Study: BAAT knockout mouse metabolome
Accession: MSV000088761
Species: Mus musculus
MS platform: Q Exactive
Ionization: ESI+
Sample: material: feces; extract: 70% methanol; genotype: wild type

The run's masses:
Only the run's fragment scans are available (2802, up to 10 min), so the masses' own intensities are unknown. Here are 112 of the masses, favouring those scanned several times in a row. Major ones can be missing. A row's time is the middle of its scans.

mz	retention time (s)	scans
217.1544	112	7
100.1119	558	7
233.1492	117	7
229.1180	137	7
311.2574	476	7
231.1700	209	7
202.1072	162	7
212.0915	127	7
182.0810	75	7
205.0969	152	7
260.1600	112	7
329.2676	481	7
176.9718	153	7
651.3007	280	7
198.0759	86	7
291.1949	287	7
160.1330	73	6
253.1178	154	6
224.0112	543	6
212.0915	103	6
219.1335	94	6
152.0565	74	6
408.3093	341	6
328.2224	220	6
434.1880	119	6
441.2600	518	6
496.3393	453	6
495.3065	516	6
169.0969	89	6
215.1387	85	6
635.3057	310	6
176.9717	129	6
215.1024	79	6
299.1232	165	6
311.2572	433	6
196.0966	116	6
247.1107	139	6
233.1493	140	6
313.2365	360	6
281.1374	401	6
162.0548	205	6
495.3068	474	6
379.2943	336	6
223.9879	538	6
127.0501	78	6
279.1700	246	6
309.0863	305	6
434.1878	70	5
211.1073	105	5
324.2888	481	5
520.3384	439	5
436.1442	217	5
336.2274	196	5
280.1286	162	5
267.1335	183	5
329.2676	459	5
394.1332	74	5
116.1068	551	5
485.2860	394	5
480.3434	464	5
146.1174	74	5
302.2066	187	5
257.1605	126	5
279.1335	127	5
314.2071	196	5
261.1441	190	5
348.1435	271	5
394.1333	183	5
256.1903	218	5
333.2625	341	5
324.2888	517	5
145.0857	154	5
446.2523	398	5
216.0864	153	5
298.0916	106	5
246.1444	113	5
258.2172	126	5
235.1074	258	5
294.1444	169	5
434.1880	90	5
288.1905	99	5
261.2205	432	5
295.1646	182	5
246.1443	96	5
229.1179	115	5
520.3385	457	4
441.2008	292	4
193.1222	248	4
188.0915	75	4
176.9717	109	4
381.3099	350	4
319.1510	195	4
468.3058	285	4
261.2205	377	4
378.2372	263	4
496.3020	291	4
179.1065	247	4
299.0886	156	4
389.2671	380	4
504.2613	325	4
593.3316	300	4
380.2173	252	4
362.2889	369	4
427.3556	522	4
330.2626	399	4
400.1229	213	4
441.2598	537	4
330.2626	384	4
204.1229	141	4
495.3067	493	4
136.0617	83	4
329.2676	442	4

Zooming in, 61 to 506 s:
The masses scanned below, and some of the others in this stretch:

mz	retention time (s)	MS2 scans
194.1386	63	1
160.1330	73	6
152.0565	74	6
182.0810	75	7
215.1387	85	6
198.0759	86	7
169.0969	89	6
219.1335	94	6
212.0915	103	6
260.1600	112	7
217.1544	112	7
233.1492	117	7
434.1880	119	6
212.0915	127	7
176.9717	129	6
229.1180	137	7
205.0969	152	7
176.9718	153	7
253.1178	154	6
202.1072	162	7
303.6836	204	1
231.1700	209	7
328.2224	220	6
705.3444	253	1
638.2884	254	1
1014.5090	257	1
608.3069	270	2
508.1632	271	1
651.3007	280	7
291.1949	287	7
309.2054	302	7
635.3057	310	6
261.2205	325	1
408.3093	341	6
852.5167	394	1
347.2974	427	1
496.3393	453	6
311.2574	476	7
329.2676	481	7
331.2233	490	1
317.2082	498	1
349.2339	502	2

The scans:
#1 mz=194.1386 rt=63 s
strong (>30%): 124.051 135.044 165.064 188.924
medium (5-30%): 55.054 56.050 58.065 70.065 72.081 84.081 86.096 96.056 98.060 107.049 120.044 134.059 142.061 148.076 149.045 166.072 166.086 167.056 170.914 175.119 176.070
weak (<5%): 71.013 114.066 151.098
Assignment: Small ions: 86.096 C5H12N+, 72.081 C4H10N+, 58.065 C3H8N+.

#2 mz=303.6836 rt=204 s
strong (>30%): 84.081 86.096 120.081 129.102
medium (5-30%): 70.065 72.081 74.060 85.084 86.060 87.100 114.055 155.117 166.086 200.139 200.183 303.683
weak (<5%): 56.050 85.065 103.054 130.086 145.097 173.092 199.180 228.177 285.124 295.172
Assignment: Small ions: 86.096 C5H12N+, 86.060 C4H8NO+, 84.081 C5H10N+, 74.060 C3H8NO+, 72.081 C4H10N+, 70.065 C4H8N+. Commonly read as 86.096 (leucine or isoleucine immonium), 84.081 (lysine or pipecolate immonium), though other structures fit.

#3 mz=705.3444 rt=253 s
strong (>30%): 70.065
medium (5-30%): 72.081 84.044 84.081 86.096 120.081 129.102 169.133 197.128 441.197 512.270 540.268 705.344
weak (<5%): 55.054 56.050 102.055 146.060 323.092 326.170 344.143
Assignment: Small ions: 169.133 C9H17N2O+, 129.102 C6H13N2O+, 120.081 C8H10N+, 86.096 C5H12N+, 84.081 C5H10N+, 84.044 C4H6NO+, 72.081 C4H10N+, 70.065 C4H8N+. Commonly read as 86.096 (leucine or isoleucine immonium), 70.065 (proline immonium), though other structures fit.

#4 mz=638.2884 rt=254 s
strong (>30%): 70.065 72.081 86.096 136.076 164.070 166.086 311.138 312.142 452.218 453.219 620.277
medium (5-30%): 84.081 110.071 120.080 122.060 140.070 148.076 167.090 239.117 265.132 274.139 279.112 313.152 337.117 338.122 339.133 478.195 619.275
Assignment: Precursor loses H2O to 620.277. Small ions: 166.086 C9H12NO2+, 140.070 C7H10NO2+, 136.076 C8H10NO+, 122.060 C7H8NO+, 120.080 C8H10N+, 110.071 C5H8N3+, 86.096 C5H12N+, 84.081 C5H10N+, 72.081 C4H10N+, 70.065 C4H8N+. Commonly read as 136.076 (tyrosine immonium), 120.080 (phenylalanine immonium), 110.071 (histidine immonium), though other structures fit. Formula candidates: C34H44N3O7S+ 0.21.

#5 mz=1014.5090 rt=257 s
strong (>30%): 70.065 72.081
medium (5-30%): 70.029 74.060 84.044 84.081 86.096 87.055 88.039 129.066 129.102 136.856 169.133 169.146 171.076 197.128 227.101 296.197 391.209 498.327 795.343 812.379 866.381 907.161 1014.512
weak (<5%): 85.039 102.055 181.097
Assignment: Small ions: 171.076 C7H11N2O3+, 169.133 C9H17N2O+, 129.102 C6H13N2O+, 129.066 C5H9N2O2+, 88.039 C3H6NO2+, 87.055 C3H7N2O+, 86.096 C5H12N+, 84.081 C5H10N+, 84.044 C4H6NO+, 74.060 C3H8NO+, 72.081 C4H10N+, 70.065 C4H8N+, 70.029 C3H4NO+. Commonly read as 86.096 (leucine or isoleucine immonium), 84.044 (glutamate or glutamine fragment), 70.065 (proline immonium), though other structures fit.

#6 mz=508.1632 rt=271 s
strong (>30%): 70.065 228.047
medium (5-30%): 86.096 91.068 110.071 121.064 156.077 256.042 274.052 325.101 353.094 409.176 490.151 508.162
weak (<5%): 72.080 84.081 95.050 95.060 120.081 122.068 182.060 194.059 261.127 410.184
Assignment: Small ions: 121.064 C8H9O+, 110.071 C5H8N3+, 86.096 C5H12N+, 70.065 C4H8N+. Commonly read as 70.065 (proline immonium), though other structures fit. Formula candidates: C25H26N5O5S+ 0.14.

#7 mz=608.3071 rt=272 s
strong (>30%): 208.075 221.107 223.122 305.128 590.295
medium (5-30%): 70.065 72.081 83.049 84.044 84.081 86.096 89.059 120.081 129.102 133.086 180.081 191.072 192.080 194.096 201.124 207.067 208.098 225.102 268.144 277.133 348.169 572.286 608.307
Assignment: C32H42N5O7+; most likely C32H41N5O7 as [M+H]+. No structure assigned.
Annotated peaks: 70.065 C4H8N+; 72.081 C4H10N+; 83.049 C5H7O+; 84.044 C4H6NO+; 84.081 C5H10N+; 86.096 C5H12N+; 120.081 C8H10N+; 129.102 C6H13N2O+; 180.081 C13H10N+; 191.072 C14H9N+•; 192.080 C14H10N+; 194.096 C14H12N+; 201.124 C9H17N2O3+; 208.075 C14H10NO+; 221.107 C15H13N2+; 223.122 C15H15N2+; 225.102 C14H13N2O+; 268.144 C16H18N3O+; 277.133 C18H17N2O+; 305.128 C19H17N2O2+; 348.169 C21H22N3O2+; 572.286 C32H38N5O5+ loss of 2 H2O; 590.295 C32H40N5O6+ loss of H2O; 608.307 precursor

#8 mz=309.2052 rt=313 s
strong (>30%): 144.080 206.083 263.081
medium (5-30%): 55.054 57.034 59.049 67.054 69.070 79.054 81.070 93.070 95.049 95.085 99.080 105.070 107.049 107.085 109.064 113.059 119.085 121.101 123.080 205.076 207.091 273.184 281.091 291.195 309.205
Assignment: The ion is C18H29O4+. This scan alone may not settle the call.

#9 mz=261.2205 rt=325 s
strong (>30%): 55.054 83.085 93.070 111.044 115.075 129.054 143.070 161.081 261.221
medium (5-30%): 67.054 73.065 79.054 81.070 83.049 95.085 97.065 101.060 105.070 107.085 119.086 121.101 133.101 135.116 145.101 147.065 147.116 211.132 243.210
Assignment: Tentative composition C18H29O+.
Annotated peaks: 55.054 C4H7+; 67.054 C5H7+; 73.065 C4H9O+; 79.054 C6H7+; 81.070 C6H9+; 83.049 C5H7O+; 83.085 C6H11+; 93.070 C7H9+; 95.085 C7H11+; 97.065 C6H9O+; 105.070 C8H9+; 107.085 C8H11+; 119.086 C9H11+; 121.101 C9H13+; 133.101 C10H13+; 135.116 C10H15+; 145.101 C11H13+; 147.116 C11H15+; 243.210 C18H27+ loss of H2O; 261.221 precursor

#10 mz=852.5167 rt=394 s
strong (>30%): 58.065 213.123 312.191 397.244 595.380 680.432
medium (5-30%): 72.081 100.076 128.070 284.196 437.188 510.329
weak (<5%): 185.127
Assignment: Small ions: 128.070 C6H10NO2+, 100.076 C5H10NO+, 72.081 C4H10N+, 58.065 C3H8N+.

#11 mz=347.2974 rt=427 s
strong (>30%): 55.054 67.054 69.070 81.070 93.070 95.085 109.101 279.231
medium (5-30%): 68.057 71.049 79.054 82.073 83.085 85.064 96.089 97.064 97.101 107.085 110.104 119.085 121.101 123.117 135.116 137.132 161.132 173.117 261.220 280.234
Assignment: C19H40NO4+; most likely C19H36O4 as [M+NH4]+. No structure assigned. What was isolated is the M+1 isotope of that ion.

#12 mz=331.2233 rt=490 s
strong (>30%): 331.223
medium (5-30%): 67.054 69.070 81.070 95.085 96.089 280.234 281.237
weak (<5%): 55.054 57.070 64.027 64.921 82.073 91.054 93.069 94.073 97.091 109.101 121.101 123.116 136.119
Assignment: A weak lead: FA 18:3;O methyl ester, C19H32O3, [M+Na]+. Another ion of the same compound would help confirm this.
Annotated peaks: 55.054 C4H7+; 57.070 C4H9+; 67.054 C5H7+; 69.070 C5H9+; 81.070 C6H9+; 91.054 C7H7+; 93.069 C7H9+; 95.085 C7H11+; 109.101 C8H13+; 121.101 C9H13+; 123.116 C9H15+; 331.223 precursor

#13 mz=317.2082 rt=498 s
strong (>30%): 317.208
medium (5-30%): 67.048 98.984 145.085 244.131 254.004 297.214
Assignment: Tentative composition C18H30NaO3+.

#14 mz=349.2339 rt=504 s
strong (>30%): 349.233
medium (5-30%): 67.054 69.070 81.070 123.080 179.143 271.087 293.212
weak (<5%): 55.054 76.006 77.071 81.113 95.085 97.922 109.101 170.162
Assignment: Tentative composition C19H34NaO4+. Another ion of the same compound would help confirm this.
Annotated peaks: 55.054 C4H7+; 67.054 C5H7+; 69.070 C5H9+; 81.070 C6H9+; 95.085 C7H11+; 109.101 C8H13+; 123.080 C8H11O+; 179.143 C12H19O+; 349.233 precursor

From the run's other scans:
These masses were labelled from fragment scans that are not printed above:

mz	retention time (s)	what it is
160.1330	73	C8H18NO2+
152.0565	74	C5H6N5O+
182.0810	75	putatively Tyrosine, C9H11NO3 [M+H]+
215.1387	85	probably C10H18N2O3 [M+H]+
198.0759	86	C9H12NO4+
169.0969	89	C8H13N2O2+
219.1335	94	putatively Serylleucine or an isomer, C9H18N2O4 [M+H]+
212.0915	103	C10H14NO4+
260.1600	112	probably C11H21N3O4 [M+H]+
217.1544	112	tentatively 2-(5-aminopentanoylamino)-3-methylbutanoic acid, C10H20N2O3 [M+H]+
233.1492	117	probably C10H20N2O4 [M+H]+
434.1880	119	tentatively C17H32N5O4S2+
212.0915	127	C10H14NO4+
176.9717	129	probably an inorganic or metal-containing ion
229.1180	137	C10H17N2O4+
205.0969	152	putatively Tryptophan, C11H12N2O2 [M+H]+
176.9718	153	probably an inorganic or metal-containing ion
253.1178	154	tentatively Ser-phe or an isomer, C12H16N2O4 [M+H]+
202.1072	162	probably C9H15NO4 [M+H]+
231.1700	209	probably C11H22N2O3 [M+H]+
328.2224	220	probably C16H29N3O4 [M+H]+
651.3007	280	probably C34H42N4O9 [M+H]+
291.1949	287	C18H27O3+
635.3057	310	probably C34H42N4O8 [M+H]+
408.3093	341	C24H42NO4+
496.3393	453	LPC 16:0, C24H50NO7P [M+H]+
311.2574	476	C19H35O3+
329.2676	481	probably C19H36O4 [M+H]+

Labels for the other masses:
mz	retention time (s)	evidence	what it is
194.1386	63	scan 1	unknown
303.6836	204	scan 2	unknown
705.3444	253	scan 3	unknown
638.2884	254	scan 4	unknown
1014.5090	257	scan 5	unknown
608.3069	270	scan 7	probably C32H41N5O7 [M+H]+
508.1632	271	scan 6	unknown
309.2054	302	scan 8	probably C18H29O4+
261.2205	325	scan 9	tentatively C18H29O+
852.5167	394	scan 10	unknown
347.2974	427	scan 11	perhaps an isotope peak of C19H40NO4+
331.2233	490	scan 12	tentatively FA 18:3;O methyl ester, C19H32O3 [M+Na]+
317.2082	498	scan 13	tentatively C18H30NaO3+
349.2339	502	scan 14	tentatively C19H34NaO4+